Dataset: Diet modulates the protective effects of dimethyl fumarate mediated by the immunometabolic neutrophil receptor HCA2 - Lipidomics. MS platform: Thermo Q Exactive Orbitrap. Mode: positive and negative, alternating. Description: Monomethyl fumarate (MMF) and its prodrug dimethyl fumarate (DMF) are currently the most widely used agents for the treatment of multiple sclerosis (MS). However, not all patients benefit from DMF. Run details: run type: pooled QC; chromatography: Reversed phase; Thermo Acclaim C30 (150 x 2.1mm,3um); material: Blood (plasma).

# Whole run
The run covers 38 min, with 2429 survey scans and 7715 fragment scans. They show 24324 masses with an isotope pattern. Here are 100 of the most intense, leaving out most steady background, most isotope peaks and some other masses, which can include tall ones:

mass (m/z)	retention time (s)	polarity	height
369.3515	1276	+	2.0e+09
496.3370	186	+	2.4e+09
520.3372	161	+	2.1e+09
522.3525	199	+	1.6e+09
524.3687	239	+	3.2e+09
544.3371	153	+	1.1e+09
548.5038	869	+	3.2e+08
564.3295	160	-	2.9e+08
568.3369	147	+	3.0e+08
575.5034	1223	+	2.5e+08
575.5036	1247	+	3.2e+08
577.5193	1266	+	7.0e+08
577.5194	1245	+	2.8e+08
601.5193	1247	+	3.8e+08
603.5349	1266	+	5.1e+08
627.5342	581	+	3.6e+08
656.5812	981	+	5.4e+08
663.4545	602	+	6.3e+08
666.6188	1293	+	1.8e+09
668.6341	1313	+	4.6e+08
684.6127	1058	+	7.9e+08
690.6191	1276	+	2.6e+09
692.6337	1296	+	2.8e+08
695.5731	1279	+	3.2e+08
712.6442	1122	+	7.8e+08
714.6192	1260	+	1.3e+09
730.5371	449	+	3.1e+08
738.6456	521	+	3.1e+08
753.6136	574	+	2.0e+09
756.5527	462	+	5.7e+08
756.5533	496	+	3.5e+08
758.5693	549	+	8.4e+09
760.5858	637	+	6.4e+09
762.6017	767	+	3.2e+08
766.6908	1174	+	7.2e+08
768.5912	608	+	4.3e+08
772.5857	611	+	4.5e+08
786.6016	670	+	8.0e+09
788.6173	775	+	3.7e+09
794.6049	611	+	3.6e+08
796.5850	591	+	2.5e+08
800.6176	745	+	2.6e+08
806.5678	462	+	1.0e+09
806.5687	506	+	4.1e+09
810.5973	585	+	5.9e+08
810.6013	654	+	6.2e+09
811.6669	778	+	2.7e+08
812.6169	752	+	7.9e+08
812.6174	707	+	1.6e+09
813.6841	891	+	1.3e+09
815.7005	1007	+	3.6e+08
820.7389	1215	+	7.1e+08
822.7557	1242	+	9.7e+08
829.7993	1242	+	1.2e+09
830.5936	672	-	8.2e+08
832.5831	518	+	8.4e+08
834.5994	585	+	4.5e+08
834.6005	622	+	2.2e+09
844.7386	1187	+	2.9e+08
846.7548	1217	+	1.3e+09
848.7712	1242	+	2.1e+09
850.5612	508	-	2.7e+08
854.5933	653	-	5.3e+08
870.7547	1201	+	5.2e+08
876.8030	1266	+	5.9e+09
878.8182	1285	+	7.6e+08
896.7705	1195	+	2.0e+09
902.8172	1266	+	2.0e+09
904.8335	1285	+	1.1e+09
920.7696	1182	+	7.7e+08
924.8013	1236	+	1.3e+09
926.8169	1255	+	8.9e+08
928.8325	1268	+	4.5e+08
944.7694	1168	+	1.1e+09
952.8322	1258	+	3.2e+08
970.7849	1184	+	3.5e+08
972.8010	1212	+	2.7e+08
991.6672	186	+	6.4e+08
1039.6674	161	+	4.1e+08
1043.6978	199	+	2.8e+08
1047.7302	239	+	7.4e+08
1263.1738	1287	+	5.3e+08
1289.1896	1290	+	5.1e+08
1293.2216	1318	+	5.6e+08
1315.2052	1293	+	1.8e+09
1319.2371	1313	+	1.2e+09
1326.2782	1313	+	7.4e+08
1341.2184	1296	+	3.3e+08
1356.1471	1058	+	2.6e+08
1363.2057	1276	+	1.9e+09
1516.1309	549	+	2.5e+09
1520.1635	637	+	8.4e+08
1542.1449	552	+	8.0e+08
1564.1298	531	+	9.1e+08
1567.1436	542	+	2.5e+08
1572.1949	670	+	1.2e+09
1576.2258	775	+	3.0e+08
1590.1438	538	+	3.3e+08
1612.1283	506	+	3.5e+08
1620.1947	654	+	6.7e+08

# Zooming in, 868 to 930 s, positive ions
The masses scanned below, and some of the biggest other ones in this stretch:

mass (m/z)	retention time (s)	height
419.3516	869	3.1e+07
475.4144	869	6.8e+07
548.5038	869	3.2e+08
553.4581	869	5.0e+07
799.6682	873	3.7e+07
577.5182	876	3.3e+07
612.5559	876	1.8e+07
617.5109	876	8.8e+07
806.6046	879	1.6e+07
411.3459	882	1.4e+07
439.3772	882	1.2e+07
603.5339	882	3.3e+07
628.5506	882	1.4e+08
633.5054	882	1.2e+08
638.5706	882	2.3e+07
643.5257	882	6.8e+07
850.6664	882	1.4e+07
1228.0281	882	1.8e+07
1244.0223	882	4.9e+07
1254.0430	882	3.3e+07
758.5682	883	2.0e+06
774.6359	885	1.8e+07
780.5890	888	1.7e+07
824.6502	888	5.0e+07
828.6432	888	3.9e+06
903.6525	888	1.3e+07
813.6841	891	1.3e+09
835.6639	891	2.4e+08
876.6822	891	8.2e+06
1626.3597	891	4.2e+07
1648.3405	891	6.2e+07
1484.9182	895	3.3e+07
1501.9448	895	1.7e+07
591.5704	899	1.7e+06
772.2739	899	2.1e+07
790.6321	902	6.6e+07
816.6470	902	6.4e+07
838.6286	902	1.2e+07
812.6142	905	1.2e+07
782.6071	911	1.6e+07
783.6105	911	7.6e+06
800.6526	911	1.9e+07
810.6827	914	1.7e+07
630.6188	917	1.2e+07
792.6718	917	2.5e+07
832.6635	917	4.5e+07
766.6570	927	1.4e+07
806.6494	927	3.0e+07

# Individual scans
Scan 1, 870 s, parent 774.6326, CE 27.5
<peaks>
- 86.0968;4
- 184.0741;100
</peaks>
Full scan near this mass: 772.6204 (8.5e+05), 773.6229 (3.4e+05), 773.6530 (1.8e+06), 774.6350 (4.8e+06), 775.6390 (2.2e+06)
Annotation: ether phosphatidylcholine; PC O-36:1; C44H88NO7P; [M+H]+. Only the total of carbons and double bonds is known.
Annotated peaks: 184.0741: C5H15NO4P+

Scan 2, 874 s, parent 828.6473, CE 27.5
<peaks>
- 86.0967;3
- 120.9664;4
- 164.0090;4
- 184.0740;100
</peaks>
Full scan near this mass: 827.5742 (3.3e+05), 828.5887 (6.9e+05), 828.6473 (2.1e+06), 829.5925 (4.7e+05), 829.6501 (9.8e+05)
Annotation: Ion formula C47H91NO8P+; adduct and structure open. Class: Glycerophospholipids.
Annotated peaks: 184.0740: C5H15NO4P+

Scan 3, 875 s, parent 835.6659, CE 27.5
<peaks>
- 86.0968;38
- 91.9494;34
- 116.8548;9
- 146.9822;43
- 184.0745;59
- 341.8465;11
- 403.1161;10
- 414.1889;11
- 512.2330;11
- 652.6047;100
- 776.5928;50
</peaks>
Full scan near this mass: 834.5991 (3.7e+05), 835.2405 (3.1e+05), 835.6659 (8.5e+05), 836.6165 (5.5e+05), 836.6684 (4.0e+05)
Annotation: Ion C47H93N2NaO6P+, likely [M+Na]+ of C47H93N2O6P; structure open. Class: Sphingolipids.
Annotated peaks: 86.0968: C5H12N+; 146.9822: C2H5NaO4P+; 776.5928: C44H84NNaO6P+ loss of C3H9N

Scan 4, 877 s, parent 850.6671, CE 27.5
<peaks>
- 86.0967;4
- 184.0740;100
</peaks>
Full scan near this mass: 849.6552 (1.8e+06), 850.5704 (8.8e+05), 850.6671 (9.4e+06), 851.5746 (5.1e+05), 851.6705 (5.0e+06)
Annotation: [M+H]+ of PC O-42:5, C50H92NO7P (rule-based lipid annotation).
Annotated peaks: 184.0740: C5H15NO4P+

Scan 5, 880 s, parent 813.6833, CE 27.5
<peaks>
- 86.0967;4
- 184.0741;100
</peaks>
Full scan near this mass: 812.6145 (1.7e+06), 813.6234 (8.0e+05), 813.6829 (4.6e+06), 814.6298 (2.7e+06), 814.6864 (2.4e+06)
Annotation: Appears at about the same time as scan 3, and the two masses fit one molecule, C47H93N2O6P, as [M+Na]+ there and [M+H]+ here. [M+H]+ of SM 42:2;O2, C47H93N2O6P (rule-based lipid annotation).
Annotated peaks: 184.0741: C5H15NO4P+

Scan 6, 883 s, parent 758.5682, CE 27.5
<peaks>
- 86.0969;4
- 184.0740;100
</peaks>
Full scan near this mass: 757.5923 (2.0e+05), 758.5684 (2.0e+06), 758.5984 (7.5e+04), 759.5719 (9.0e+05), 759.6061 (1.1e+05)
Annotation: Lipid PC 34:2 (C42H80NO8P, [M+H]+); chains and positions are not fixed.
Annotated peaks: 184.0740: C5H15NO4P+

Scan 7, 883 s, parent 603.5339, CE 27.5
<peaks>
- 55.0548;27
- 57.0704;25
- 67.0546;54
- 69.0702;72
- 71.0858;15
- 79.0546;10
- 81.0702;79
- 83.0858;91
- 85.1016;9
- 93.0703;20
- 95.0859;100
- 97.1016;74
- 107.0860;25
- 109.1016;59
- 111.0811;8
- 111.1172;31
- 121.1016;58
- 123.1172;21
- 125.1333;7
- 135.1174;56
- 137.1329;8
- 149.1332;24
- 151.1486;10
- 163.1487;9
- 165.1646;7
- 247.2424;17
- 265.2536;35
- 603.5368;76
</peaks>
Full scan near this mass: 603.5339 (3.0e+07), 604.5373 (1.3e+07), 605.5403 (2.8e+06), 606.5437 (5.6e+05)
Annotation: Ion C39H71O4+, likely [M+H-H2O]+ of C39H72O5; structure open. Class: Glycerolipids.
Annotated peaks: 55.0548: C4H7+; 57.0704: C4H9+; 67.0546: C5H7+; 69.0702: C5H9+; 71.0858: C5H11+; 79.0546: C6H7+; 81.0702: C6H9+; 83.0858: C6H11+; 85.1016: C6H13+; 93.0703: C7H9+; 95.0859: C7H11+; 97.1016: C7H13+; 107.0860: C8H11+; 109.1016: C8H13+; 111.0811: C7H11O+; 111.1172: C8H15+; 121.1016: C9H13+; 123.1172: C9H15+; 125.1333: C9H17+; 135.1174: C10H15+; 137.1329: C10H17+; 149.1332: C11H17+; 151.1486: C11H19+; 163.1487: C12H19+; 165.1646: C12H21+; 247.2424: C18H31+; 265.2536: C18H33O+; 603.5368: C39H71O4+ precursor

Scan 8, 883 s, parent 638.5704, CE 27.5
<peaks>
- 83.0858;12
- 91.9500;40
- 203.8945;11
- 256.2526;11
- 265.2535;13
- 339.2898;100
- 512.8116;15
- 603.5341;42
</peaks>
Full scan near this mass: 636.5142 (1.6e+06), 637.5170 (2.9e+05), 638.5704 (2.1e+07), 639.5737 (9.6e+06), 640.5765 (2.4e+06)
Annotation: diacylglycerol; DG 18:1_18:1; C39H72O5; [M+NH4]+. Chain lengths come from the fragments; sn-positions and double-bond positions are open.
Annotated peaks: 83.0858: C6H11+; 265.2535: C18H33O+; 339.2898: C21H39O3+; 603.5341: C39H71O4+ loss of H2O + NH3

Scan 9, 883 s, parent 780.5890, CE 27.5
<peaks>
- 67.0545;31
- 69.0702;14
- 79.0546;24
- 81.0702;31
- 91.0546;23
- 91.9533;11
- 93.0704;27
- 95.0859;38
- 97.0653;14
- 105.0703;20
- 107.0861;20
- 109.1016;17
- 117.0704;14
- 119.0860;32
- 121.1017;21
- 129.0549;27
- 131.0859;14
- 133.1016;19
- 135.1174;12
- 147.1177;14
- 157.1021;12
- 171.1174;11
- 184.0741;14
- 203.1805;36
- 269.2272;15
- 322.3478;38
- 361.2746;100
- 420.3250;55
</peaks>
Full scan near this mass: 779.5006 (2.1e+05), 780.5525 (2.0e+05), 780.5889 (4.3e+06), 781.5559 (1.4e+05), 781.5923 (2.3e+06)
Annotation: Ion formula C45H83NO7P+; adduct and structure open. Class: Glycerophospholipids.
Annotated peaks: 67.0545: C5H7+; 69.0702: C5H9+; 79.0546: C6H7+; 81.0702: C6H9+; 91.0546: C7H7+; 93.0704: C7H9+; 95.0859: C7H11+; 97.0653: C6H9O+; 105.0703: C8H9+; 107.0861: C8H11+; 109.1016: C8H13+; 117.0704: C9H9+; 119.0860: C9H11+; 121.1017: C9H13+; 129.0549: C6H9O3+; 131.0859: C10H11+; 133.1016: C10H13+; 135.1174: C10H15+; 147.1177: C11H15+; 157.1021: C12H13+; 171.1174: C13H15+; 184.0741: C5H15NO4P+; 203.1805: C15H23+; 269.2272: C20H29+; 322.3478: C22H44N+; 361.2746: C23H37O3+

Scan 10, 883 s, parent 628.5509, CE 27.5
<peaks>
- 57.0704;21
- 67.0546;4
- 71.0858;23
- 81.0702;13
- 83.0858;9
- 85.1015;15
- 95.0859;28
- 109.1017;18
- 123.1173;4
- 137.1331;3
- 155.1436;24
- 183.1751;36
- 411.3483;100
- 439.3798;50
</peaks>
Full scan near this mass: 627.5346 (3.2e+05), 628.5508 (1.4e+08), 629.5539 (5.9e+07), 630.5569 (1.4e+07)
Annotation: triacylglycerol; TG 34:0; C37H70O6; [M+NH4]+.
Annotated peaks: 57.0704: C4H9+; 71.0858: C5H11+; 81.0702: C6H9+; 83.0858: C6H11+; 85.1015: C6H13+; 95.0859: C7H11+; 109.1017: C8H13+; 123.1173: C9H15+; 155.1436: C10H19O+; 183.1751: C12H23O+; 411.3483: C25H47O4+; 439.3798: C27H51O4+ loss of C10H23NO2

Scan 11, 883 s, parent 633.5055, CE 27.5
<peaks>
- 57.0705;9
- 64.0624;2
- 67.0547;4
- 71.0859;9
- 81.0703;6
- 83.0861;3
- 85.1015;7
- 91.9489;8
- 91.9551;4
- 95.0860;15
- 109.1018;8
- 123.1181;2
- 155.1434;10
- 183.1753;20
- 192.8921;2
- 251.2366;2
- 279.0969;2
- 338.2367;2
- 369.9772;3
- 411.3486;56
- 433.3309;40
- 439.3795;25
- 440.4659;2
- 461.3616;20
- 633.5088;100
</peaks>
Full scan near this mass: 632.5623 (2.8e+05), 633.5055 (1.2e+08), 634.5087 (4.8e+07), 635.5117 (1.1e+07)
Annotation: Appears at about the same time as scan 10, and the two masses fit one molecule, C37H70O6, as [M+NH4]+ there and [M+Na]+ here. The ion is then C37H70NaO6+.
Annotated peaks: 57.0705: C4H9+; 67.0547: C5H7+; 71.0859: C5H11+; 81.0703: C6H9+; 83.0861: C6H11+; 85.1015: C6H13+; 95.0860: C7H11+; 109.1018: C8H13+; 155.1434: C10H19O+; 183.1753: C12H23O+; 433.3309: C25H46NaO4+; 461.3616: C27H50NaO4+ loss of C10H20O2; 633.5088: C37H70NaO6+ precursor

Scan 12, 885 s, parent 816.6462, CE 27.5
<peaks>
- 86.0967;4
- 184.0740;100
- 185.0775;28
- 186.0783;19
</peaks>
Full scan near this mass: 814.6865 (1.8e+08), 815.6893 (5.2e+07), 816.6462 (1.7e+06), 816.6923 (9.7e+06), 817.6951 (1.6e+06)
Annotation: Ion C46H91NO8P+, likely [M+H]+ of C46H90NO8P; structure open. Class: Glycerophospholipids.
Annotated peaks: 86.0967: C5H12N+; 184.0740: C5H15NO4P+

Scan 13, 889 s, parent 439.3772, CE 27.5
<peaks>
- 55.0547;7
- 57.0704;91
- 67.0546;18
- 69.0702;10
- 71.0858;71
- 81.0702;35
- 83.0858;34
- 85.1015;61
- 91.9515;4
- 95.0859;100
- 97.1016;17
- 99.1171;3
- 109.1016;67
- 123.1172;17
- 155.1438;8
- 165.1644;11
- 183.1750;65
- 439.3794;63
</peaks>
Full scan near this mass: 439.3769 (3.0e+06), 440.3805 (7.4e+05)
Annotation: Ion C27H51O4+, likely [M+H-H2O]+ of C27H52O5; structure open. Class: Glycerolipids.
Annotated peaks: 55.0547: C4H7+; 57.0704: C4H9+; 67.0546: C5H7+; 69.0702: C5H9+; 71.0858: C5H11+; 81.0702: C6H9+; 83.0858: C6H11+; 85.1015: C6H13+; 95.0859: C7H11+; 97.1016: C7H13+; 109.1016: C8H13+; 123.1172: C9H15+; 155.1438: C10H19O+; 165.1644: C12H21+; 183.1750: C12H23O+; 439.3794: C27H51O4+ precursor

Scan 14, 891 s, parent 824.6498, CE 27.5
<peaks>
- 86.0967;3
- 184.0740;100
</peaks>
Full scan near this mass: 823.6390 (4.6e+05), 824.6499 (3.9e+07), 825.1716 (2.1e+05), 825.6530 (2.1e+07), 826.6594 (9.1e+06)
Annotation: Lipid PC O-40:4 (C48H90NO7P, [M+H]+); chains and positions are not fixed.
Annotated peaks: 184.0740: C5H15NO4P+

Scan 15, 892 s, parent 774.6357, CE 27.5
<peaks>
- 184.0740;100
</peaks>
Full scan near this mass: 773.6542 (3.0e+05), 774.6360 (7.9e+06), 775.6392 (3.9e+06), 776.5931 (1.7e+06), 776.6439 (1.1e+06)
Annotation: Lipid PC O-36:1 (C44H88NO7P, [M+H]+); chains and positions are not fixed.
Annotated peaks: 184.0740: C5H15NO4P+

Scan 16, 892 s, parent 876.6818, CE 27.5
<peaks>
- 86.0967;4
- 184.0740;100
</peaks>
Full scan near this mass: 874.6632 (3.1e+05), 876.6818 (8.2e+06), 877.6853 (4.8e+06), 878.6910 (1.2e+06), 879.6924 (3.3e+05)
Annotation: ether phosphatidylcholine; PC O-44:6; C52H94NO7P; [M+H]+.
Annotated peaks: 184.0740: C5H15NO4P+

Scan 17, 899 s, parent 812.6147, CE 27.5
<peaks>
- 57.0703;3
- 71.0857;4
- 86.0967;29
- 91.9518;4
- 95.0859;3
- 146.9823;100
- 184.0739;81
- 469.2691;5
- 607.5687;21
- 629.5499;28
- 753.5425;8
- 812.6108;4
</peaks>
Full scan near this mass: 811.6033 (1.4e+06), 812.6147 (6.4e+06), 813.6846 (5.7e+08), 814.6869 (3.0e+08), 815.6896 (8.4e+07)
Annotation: Lipid PC 36:0 (C44H88NO8P, [M+Na]+); chains and positions are not fixed. This ion alone may not settle the call.
Annotated peaks: 86.0967: C5H12N+; 146.9823: C2H5NaO4P+; 469.2691: C23H43NaO6P+; 753.5425: C41H79NaO8P+ loss of C3H9N; 812.6108: C44H88NNaO8P+ precursor

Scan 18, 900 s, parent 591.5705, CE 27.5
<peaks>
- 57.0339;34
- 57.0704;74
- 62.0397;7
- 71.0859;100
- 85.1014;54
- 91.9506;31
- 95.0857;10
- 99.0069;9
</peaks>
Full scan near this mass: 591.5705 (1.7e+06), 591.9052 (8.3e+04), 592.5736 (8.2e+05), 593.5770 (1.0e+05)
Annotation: Formula C39H74O3 ([M+H]+), rings plus double bonds: 3. No structure assigned.
Annotated peaks: 57.0339: C3H5O+; 57.0704: C4H9+; 71.0859: C5H11+; 85.1014: C6H13+; 95.0857: C7H11+; 99.0069: C4H3O3+

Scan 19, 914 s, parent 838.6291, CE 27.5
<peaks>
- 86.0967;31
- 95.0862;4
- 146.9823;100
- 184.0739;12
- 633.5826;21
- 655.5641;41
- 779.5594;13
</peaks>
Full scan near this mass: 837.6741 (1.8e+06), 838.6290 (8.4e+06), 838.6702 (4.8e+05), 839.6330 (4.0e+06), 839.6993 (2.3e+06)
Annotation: This mass peaks at the same time as that of scan 12, and the two masses fit one molecule, C46H90NO8P, as [M+H]+ there and [M+Na]+ here. Lipid PC 38:1 (C46H90NO8P, [M+Na]+); chains and positions are not fixed. This ion alone may not settle the call.
Annotated peaks: 86.0967: C5H12N+; 95.0862: C7H11+; 146.9823: C2H5NaO4P+; 779.5594: C43H81NaO8P+ loss of C3H9N

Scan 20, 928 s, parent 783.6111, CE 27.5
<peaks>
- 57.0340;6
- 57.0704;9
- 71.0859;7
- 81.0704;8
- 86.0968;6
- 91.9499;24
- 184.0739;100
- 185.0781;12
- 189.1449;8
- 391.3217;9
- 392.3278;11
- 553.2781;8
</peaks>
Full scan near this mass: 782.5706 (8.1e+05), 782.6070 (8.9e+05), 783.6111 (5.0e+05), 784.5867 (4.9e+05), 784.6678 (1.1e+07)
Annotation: Ion formula C45H85NO7P+; adduct and structure open. Class: Glycerophospholipids. The selected precursor is its M+1 isotope peak.

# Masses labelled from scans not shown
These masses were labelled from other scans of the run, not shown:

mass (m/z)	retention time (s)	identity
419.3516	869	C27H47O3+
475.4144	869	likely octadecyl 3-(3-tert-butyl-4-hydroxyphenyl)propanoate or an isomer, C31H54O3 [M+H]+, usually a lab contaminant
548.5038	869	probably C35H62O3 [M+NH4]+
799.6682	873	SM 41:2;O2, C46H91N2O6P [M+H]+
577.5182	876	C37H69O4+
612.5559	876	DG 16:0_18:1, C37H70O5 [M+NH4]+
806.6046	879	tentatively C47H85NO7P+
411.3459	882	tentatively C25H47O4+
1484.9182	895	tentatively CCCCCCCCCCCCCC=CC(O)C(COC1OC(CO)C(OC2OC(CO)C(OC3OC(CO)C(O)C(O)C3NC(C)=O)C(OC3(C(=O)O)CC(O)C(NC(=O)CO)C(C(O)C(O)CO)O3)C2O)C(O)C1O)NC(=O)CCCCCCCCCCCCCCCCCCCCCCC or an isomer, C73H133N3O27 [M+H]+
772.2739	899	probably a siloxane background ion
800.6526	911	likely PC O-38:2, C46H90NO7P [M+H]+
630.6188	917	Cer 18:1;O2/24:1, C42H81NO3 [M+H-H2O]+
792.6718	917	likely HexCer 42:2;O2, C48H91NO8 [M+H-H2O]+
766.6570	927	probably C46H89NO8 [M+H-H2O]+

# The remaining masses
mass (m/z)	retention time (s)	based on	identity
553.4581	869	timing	probably [M+Na]+ of the molecule that gives 548.5038 (C35H62O3)
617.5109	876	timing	probably [M+Na]+ of the molecule that gives 612.5559 (DG 16:0_18:1)
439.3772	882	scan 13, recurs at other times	probably C27H52O5 [M+H-H2O]+ (perhaps background, or a peak's tail)
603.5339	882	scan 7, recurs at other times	probably C39H72O5 [M+H-H2O]+ (perhaps background, or a peak's tail)
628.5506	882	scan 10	TG 34:0, C37H70O6 [M+NH4]+
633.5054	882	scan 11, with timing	probably [M+Na]+ of the molecule that gives 628.5506 (TG 34:0)
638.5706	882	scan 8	DG 18:1_18:1, C39H72O5 [M+NH4]+
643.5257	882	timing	probably [M+Na]+ of the molecule that gives 638.5706 (DG 18:1_18:1)
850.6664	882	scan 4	PC O-42:5, C50H92NO7P [M+H]+
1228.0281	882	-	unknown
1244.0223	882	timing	probably [2M+Na]+ of the molecule that gives 628.5506 (TG 34:0)
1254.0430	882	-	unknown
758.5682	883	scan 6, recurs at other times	PC 34:2, C42H80NO8P [M+H]+ (perhaps background, or a peak's tail)
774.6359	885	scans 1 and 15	PC O-36:1, C44H88NO7P [M+H]+
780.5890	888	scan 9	C45H83NO7P+
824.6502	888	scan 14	PC O-40:4, C48H90NO7P [M+H]+
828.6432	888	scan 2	C47H91NO8P+
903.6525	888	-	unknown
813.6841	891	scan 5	SM 42:2;O2, C47H93N2O6P [M+H]+
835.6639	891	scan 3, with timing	probably [M+Na]+ of the molecule that gives 813.6841 (SM 42:2;O2)
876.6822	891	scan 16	PC O-44:6, C52H94NO7P [M+H]+
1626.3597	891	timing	probably [2M+H]+ of the molecule that gives 813.6841 (SM 42:2;O2)
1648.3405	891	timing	probably [2M+Na]+ of the molecule that gives 813.6841 (SM 42:2;O2)
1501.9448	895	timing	probably [M+NH4]+ of the molecule that gives 1484.9182 (C73H133N3O27)
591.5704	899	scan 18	probably C39H74O3 [M+H]+
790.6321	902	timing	probably [M+H]+ of the molecule that gives 812.6142 (likely PC 36:0)
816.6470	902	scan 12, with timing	probably [M+H]+ of the molecule that gives 838.6286 (likely PC 38:1)
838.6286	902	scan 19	likely PC 38:1, C46H90NO8P [M+Na]+
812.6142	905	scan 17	likely PC 36:0, C44H88NO8P [M+Na]+
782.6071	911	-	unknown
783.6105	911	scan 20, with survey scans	probably an isotope peak of 782.6071
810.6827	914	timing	probably [M+H]+ of the molecule that gives 792.6718 (likely HexCer 42:2;O2)
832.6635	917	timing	probably [M+Na]+ of the molecule that gives 792.6718 (likely HexCer 42:2;O2)
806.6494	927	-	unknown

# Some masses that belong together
- At 869 s, 2 masses probably come from one molecule, C35H62O3: 548.5038 [M+NH4]+ and 553.4581 [M+Na]+.
- At 876 s, 2 masses probably come from one molecule, DG 16:0_18:1 (C37H70O5): 612.5559 [M+NH4]+ and 617.5109 [M+Na]+.
- At 882 s, 3 masses probably come from one molecule, TG 34:0 (C37H70O6): 628.5506 [M+NH4]+, 633.5054 [M+Na]+ and 1244.0223 [2M+Na]+.
- At 882 s, 2 masses probably come from one molecule, DG 18:1_18:1 (C39H72O5): 638.5706 [M+NH4]+ and 643.5257 [M+Na]+.
- At 891 s, 4 masses probably come from one molecule, SM 42:2;O2 (C47H93N2O6P): 813.6841 [M+H]+, 835.6639 [M+Na]+, 1626.3597 [2M+H]+ and 1648.3405 [2M+Na]+.
- At 895 s, 2 masses probably come from one molecule, tentatively CCCCCCCCCCCCCC=CC(O)C(COC1OC(CO)C(OC2OC(CO)C(OC3OC(CO)C(O)C(O)C3NC(C)=O)C(OC3(C(=O)O)CC(O)C(NC(=O)CO)C(C(O)C(O)CO)O3)C2O)C(O)C1O)NC(=O)CCCCCCCCCCCCCCCCCCCCCCC or an isomer (C73H133N3O27): 1484.9182 [M+H]+ and 1501.9448 [M+NH4]+.
- At 902 s, 2 masses probably come from one molecule, likely PC 38:1 (C46H90NO8P): 838.6286 [M+Na]+ and 816.6470 [M+H]+.
- At 905 s, 2 masses probably come from one molecule, likely PC 36:0 (C44H88NO8P): 812.6142 [M+Na]+ and 790.6321 [M+H]+.
- At 917 s, 3 masses probably come from one molecule, likely HexCer 42:2;O2 (C48H91NO8): 792.6718 [M+H-H2O]+, 810.6827 [M+H]+ and 832.6635 [M+Na]+.